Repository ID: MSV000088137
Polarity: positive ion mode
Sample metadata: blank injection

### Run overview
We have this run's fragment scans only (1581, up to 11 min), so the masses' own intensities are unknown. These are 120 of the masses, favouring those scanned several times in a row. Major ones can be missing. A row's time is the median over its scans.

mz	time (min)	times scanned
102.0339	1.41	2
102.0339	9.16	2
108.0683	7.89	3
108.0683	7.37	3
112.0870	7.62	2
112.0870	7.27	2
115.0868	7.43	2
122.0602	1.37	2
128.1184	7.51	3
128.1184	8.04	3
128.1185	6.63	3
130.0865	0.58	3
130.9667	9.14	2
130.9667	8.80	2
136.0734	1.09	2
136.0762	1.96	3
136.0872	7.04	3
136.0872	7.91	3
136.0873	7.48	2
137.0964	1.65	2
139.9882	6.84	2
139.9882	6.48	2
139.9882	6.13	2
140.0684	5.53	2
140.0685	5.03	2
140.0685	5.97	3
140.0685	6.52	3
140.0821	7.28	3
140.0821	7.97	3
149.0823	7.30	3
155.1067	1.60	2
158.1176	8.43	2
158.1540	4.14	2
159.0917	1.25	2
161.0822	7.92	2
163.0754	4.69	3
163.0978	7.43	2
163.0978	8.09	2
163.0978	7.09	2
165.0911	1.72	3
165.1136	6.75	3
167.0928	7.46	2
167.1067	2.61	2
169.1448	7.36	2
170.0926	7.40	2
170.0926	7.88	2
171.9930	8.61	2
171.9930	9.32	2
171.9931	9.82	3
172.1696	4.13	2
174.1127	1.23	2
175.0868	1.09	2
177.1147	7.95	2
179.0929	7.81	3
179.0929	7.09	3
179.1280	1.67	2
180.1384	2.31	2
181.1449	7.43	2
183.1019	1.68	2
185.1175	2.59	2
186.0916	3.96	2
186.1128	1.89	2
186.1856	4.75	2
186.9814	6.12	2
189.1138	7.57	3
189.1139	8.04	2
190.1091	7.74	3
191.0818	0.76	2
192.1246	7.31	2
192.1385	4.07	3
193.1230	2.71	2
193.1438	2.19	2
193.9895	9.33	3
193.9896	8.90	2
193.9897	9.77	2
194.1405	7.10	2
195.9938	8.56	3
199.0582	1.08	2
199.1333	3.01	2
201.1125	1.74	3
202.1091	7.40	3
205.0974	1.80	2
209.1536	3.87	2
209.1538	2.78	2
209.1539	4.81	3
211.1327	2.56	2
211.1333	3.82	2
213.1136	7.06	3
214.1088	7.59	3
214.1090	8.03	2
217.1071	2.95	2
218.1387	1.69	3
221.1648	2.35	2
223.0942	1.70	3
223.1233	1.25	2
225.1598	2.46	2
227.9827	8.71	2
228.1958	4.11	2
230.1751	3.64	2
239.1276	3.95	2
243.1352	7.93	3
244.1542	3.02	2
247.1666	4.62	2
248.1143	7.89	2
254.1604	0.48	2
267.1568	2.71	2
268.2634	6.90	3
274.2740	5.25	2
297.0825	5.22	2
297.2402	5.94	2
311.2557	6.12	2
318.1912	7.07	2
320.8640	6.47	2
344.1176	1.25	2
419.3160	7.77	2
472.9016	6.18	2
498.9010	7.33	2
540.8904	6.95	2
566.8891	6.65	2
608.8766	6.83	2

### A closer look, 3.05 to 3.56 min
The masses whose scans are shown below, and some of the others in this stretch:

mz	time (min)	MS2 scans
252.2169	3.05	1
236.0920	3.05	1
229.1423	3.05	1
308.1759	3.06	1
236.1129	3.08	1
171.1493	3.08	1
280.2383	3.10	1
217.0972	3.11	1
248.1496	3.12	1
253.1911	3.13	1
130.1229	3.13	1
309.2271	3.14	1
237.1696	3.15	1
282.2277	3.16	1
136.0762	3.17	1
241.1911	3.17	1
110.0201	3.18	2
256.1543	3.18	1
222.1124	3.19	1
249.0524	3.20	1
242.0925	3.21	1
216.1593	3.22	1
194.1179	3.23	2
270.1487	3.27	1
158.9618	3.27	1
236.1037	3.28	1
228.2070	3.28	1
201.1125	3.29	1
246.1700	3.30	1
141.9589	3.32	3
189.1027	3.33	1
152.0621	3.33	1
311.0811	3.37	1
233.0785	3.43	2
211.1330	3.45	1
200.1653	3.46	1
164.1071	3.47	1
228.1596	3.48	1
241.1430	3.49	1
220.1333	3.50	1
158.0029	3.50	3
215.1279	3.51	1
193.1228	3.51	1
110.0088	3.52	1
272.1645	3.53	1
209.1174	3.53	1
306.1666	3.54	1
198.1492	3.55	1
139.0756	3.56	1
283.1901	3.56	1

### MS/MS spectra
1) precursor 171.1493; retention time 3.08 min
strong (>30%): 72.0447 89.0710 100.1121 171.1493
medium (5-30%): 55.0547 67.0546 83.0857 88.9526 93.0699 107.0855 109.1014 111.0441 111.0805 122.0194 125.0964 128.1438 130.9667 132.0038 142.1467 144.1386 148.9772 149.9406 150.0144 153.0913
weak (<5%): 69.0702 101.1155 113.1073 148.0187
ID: C9H19N2O+; most likely C9H18N2O as [M+H]+. No structure assigned.
Assigned peaks:
- 171.1493: C9H19N2O+ (precursor)
- 144.1386: C8H18NO+ loss of HCN
- 128.1438: C8H18N+ loss of HNCO
- 125.0964: C8H13O+ loss of CH6N2
- 113.1073: C6H13N2+ loss of C3H6O
- 111.0805: C7H11O+ loss of C2H8N2
- 109.1014: C8H13+ loss of CH6N2O
- 107.0855: C8H11+
- 100.1121: C6H14N+ loss of C3H5NO
- 93.0699: C7H9+
- 89.0710: C3H9N2O+ loss of C6H10
- 83.0857: C6H11+ loss of C3H8N2O
- 72.0447: C3H6NO+ loss of C6H13N
- 69.0702: C5H9+ loss of C4H10N2O
- 67.0546: C5H7+ loss of C4H12N2O
- 55.0547: C4H7+ loss of C5H12N2O

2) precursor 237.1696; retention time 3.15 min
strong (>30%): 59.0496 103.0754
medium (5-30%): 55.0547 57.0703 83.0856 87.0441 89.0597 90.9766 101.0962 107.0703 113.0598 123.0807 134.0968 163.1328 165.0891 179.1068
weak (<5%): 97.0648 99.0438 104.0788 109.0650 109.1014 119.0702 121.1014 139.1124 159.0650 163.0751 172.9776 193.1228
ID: C11H25O5+; most likely C11H24O5 as [M+H]+. No structure assigned.
Assigned peaks:
- 163.1328: C8H19O3+ loss of C3H6O2
- 123.0807: C8H11O+
- 121.1014: C9H13+
- 113.0598: C6H9O2+
- 109.0650: C7H9O+
- 107.0703: C4H11O3+ loss of C7H14O2
- 103.0754: C5H11O2+ loss of C6H14O3
- 101.0962: C6H13O+ loss of C5H12O4
- 97.0648: C6H9O+
- 89.0597: C4H9O2+ loss of C7H16O3
- 87.0441: C4H7O2+
- 83.0856: C6H11+
- 59.0496: C3H7O+ loss of C8H18O4
- 57.0703: C4H9+ loss of C7H16O5
- 55.0547: C4H7+

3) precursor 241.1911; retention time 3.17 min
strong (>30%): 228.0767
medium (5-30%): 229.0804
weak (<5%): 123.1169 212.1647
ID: Tentative composition C13H25N2O2+. Another ion of the same compound would help confirm this. Some main peaks are unassigned, so the spectrum may be mixed.

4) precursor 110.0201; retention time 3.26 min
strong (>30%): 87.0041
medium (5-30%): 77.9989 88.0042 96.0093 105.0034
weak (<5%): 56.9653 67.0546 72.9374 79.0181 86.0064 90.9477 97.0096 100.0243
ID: Likely inorganic or metal-containing ion. A better scan would help confirm this.

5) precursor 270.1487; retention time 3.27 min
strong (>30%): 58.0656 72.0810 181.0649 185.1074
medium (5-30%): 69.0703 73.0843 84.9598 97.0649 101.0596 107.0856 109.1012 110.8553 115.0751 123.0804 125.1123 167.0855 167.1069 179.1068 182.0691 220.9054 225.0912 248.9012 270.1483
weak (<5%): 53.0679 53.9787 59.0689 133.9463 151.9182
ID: Losses from the precursor: C2H7N to 225.0912. Ranked ion formulas (unconfirmed): C17H20NO2+, score 0.67. Assuming C17H20NO2+: peaks explained: 225.0912 C15H13O2+, 181.0649 C13H9O+, 179.1068 C11H15O2+, 167.1069 C10H15O2+, 167.0855 C13H11+, 123.0804 C8H11O+, 115.0751 C6H11O2+, 109.1012 C8H13+, 107.0856 C8H11+, 101.0596 C5H9O2+, 97.0649 C6H9O+, 72.0810 C4H10N+, 69.0703 C5H9+, 58.0656 C3H8N+.

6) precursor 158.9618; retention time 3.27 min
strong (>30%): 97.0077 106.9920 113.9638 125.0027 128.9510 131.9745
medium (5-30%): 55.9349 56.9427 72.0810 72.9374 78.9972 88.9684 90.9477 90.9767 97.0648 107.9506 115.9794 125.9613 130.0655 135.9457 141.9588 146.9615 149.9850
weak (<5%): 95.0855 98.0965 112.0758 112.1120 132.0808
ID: Likely salt cluster ion.

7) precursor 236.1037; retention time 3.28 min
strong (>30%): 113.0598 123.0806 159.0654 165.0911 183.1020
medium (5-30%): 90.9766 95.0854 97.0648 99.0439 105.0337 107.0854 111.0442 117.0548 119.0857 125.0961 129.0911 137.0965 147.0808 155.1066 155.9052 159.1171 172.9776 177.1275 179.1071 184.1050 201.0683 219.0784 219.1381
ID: Tentative composition C10H19ClNO3+. This spectrum alone may not be enough to confirm it.
Assigned peaks:
- 219.0784: C10H16ClO3+ loss of NH3
- 201.0683: C10H14ClO2+ loss of H2O + NH3
- 155.1066: C9H15O2+ loss of CH4ClNO
- 137.0965: C9H13O+
- 129.0911: C7H13O2+ loss of C3H6ClNO
- 125.0961: C8H13O+ loss of C2H6ClNO2
- 123.0806: C8H11O+
- 119.0857: C9H11+
- 117.0548: C5H9O3+ loss of C5H10ClN
- 113.0598: C6H9O2+ loss of C4H10ClNO
- 111.0442: C6H7O2+
- 107.0854: C8H11+
- 105.0337: C7H5O+
- 99.0439: C5H7O2+ loss of C5H12ClNO
- 97.0648: C6H9O+ loss of C4H10ClNO2
- 95.0854: C7H11+ loss of C3H8ClNO3

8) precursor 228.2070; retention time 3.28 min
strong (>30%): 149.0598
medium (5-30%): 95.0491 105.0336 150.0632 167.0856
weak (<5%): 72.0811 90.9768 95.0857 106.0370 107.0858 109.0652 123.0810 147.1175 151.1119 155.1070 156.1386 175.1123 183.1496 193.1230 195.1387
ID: Tentative composition C12H26N3O+. This spectrum alone may not be enough to confirm it. Some main peaks are unassigned, so the spectrum may be mixed.

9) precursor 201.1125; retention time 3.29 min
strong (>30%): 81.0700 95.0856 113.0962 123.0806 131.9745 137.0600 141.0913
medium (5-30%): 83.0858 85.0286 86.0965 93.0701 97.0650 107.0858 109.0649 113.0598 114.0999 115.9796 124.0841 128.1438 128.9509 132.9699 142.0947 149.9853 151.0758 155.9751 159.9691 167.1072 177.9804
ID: Losses from the precursor: C2H4O2 to 141.0913. By mass alone: 167.1072 C10H15O2+, 141.0913 C8H13O2+, 123.0806 C8H11O+, 113.0962 C7H13O+, 113.0598 C6H9O2+, 109.0649 C7H9O+, 107.0858 C8H11+, 97.0650 C6H9O+, 95.0856 C7H11+, 93.0701 C7H9+, 85.0286 C4H5O2+, 83.0858 C6H11+, 81.0700 C6H9+.

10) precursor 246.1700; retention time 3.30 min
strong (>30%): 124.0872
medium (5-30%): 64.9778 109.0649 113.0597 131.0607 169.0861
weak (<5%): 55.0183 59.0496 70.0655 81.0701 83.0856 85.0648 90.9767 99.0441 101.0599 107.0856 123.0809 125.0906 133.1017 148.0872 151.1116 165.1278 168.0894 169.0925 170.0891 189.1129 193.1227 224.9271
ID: C12H24NO4+; most likely C12H20O4 as [M+NH4]+. No structure assigned.

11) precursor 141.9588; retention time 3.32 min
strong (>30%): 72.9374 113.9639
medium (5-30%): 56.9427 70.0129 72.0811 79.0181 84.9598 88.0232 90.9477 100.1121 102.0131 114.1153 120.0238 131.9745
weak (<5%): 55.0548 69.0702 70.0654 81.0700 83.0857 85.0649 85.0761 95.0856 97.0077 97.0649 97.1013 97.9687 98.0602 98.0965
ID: Probably not a sample metabolite as such: iron adduct ion, FeC3H4NO2+.

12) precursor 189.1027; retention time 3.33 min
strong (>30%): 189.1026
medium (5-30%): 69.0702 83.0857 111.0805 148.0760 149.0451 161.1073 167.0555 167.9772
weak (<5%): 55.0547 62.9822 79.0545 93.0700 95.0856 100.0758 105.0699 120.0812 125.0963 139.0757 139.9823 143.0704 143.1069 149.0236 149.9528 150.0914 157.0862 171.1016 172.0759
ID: Tentative composition C11H13N2O+.

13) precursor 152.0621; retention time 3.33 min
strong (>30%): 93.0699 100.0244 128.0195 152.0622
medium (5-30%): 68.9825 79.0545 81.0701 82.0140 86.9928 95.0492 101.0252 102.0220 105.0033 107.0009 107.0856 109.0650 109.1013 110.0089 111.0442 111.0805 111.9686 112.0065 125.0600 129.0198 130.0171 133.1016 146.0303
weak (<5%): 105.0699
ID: Unassigned.

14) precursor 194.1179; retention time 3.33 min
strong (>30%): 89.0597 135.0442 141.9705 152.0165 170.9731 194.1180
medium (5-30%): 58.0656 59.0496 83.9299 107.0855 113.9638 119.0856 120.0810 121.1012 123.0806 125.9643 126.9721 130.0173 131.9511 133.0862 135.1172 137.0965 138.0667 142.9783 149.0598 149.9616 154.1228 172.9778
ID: Composition C11H16NO2+; not identified further. A better scan would help confirm this. Some main peaks are unassigned, so the spectrum may be mixed.

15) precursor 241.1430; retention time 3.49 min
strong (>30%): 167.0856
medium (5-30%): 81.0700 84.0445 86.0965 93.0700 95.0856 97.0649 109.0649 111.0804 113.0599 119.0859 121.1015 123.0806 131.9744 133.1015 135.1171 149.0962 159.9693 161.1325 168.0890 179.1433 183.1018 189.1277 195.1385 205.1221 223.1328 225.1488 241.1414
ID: Tentative composition C13H21O4+.

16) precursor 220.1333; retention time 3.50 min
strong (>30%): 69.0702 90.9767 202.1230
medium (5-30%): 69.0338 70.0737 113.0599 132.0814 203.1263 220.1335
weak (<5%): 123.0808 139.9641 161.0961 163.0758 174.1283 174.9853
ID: C13H18NO2+; most likely C13H17NO2 as [M+H]+. No structure assigned.
Assigned peaks:
- 220.1335: C13H18NO2+ (precursor)
- 202.1230: C13H16NO+ loss of H2O
- 132.0814: C9H10N+ loss of C4H8O2
- 113.0599: C6H9O2+ loss of C7H9N
- 69.0702: C5H9+ loss of C8H9NO2
- 69.0338: C4H5O+ loss of C9H13NO

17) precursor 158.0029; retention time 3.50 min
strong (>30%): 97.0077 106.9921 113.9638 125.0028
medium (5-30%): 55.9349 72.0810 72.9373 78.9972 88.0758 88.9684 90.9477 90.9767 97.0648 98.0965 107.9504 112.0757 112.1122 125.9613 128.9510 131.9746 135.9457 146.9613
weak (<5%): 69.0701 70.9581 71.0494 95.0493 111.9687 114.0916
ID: Unassigned.

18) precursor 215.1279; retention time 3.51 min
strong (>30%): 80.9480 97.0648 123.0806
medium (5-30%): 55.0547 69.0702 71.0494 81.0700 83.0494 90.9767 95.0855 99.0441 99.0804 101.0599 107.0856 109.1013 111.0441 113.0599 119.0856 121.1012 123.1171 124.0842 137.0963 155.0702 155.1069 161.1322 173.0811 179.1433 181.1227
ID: C11H19O4+; most likely C11H18O4 as [M+H]+. No structure assigned.
Assigned peaks:
- 173.0811: C8H13O4+ loss of C3H6
- 155.1069: C9H15O2+ loss of C2H4O2
- 155.0702: C8H11O3+ loss of C3H8O
- 137.0963: C9H13O+ loss of C2H6O3
- 123.1171: C9H15+ loss of C2H4O4
- 123.0806: C8H11O+ loss of C3H8O3
- 121.1012: C9H13+ loss of C2H6O4
- 119.0856: C9H11+
- 113.0599: C6H9O2+ loss of C5H10O2
- 111.0441: C6H7O2+ loss of C5H12O2
- 109.1013: C8H13+ loss of C3H6O4
- 107.0856: C8H11+ loss of C3H8O4
- 101.0599: C5H9O2+ loss of C6H10O2
- 99.0804: C6H11O+ loss of C5H8O3
- 99.0441: C5H7O2+ loss of C6H12O2
- 97.0648: C6H9O+ loss of C5H10O3
- 95.0855: C7H11+ loss of C4H8O4
- 83.0494: C5H7O+ loss of C6H12O3
- 81.0700: C6H9+ loss of C5H10O4
- 71.0494: C4H7O+ loss of C7H12O3
- 69.0702: C5H9+ loss of C6H10O4
- 55.0547: C4H7+ loss of C7H12O4

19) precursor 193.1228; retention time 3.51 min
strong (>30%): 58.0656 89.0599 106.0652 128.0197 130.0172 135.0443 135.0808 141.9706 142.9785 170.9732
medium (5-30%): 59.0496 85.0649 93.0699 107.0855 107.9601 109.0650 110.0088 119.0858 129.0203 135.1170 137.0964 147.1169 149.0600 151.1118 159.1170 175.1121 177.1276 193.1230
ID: Losses from the precursor: H2O to 175.1121, C2H2O to 151.1118, CH2O2 to 147.1169. By mass alone: 159.1170 C12H15+, 151.1118 C10H15O+, 147.1169 C11H15+, 137.0964 C9H13O+, 135.1170 C10H15+, 135.0808 C9H11O+, 119.0858 C9H11+, 109.0650 C7H9O+, 107.0855 C8H11+, 93.0699 C7H9+, 89.0599 C4H9O2+, 85.0649 C5H9O+, 59.0496 C3H7O+, 58.0656 C3H8N+.

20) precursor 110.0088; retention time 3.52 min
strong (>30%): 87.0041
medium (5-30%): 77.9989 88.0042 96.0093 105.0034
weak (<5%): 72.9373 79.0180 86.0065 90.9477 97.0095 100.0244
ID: Probably not a sample metabolite as such: magnesium adduct ion, MgC3H4NO2+.

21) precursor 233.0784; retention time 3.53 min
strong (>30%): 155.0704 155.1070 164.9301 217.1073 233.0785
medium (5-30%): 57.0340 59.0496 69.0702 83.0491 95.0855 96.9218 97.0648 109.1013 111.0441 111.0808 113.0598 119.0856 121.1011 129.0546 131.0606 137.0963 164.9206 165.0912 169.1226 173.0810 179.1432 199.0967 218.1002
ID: C11H14NaO4+; most likely C11H14O4 as [M+Na]+. No structure assigned. A better scan would help confirm this.
Assigned peaks:
- 233.0785: C11H14NaO4+ (precursor)
- 173.0810: C8H13O4+ loss of C3HNa
- 165.0912: C10H13O2+ loss of CHNaO2
- 155.0704: C8H11O3+ loss of C3H3NaO
- 137.0963: C9H13O+ loss of C2HNaO3
- 129.0546: C6H9O3+ loss of C5H5NaO
- 121.1011: C9H13+ loss of C2HNaO4
- 119.0856: C9H11+ loss of C2H3NaO4
- 113.0598: C6H9O2+ loss of C5H5NaO2
- 111.0808: C7H11O+ loss of C4H3NaO3
- 111.0441: C6H7O2+ loss of C5H7NaO2
- 109.1013: C8H13+ loss of C3HNaO4
- 97.0648: C6H9O+ loss of C5H5NaO3
- 95.0855: C7H11+ loss of C4H3NaO4
- 83.0491: C5H7O+ loss of C6H7NaO3
- 69.0702: C5H9+ loss of C6H5NaO4
- 59.0496: C3H7O+ loss of C8H7NaO3
- 57.0340: C3H5O+ loss of C8H9NaO3
Ranked candidates for C11H14O4 [M+Na]+:
- COc1ccc(CCC(=O)O)cc1OC, p=36%
- COc1ccc(OC)c(CCC(=O)O)c1, p=3%
- methyl 2-(3,4-dimethoxyphenyl)acetate, COC(=O)Cc1ccc(OC)c(OC)c1, p=3%
- other, p=58%

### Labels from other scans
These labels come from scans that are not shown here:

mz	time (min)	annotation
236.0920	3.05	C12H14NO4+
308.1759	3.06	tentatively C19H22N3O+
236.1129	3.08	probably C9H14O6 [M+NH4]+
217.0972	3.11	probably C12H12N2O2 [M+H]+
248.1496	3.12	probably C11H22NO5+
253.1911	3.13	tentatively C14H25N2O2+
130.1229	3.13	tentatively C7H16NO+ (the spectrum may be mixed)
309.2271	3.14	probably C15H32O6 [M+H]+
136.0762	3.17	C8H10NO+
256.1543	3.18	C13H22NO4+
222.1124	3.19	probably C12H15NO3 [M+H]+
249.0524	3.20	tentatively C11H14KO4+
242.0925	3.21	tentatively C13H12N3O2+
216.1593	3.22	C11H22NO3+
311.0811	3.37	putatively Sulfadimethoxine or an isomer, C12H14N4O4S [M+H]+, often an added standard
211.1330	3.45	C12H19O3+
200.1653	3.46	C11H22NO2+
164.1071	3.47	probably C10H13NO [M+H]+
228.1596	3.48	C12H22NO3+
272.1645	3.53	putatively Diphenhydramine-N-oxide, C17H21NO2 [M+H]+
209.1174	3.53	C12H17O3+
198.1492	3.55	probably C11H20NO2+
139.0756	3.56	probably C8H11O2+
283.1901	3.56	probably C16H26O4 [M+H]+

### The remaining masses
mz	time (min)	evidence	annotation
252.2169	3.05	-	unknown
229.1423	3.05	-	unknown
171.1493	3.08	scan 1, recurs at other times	probably C9H18N2O [M+H]+ (perhaps background, or a peak's tail)
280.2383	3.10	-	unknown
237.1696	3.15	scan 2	probably C11H24O5 [M+H]+
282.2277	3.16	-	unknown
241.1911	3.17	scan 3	tentatively C13H25N2O2+ (the spectrum may be mixed)
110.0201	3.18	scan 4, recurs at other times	probably an inorganic or metal-containing ion (perhaps background, or a peak's tail)
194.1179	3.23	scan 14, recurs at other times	probably C11H16NO2+ (the spectrum may be mixed) (perhaps background, or a peak's tail)
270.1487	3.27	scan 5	unknown
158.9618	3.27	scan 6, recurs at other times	probably a salt cluster ion (perhaps background, or a peak's tail)
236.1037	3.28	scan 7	tentatively C10H19ClNO3+
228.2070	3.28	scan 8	tentatively C12H26N3O+ (the spectrum may be mixed)
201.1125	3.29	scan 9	unknown
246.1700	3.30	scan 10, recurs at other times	probably C12H20O4 [M+NH4]+ (perhaps background, or a peak's tail)
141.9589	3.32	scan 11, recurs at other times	probably an iron adduct ion (perhaps background, or a peak's tail)
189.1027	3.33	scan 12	tentatively C11H13N2O+
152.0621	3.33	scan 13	unknown
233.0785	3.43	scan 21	probably C11H14O4 [M+Na]+
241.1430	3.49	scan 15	tentatively C13H21O4+
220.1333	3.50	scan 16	probably C13H17NO2 [M+H]+
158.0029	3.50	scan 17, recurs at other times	unknown (perhaps background, or a peak's tail)
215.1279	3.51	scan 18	probably C11H18O4 [M+H]+
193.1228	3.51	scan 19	unknown
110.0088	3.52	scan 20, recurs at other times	probably a magnesium adduct ion (perhaps background, or a peak's tail)
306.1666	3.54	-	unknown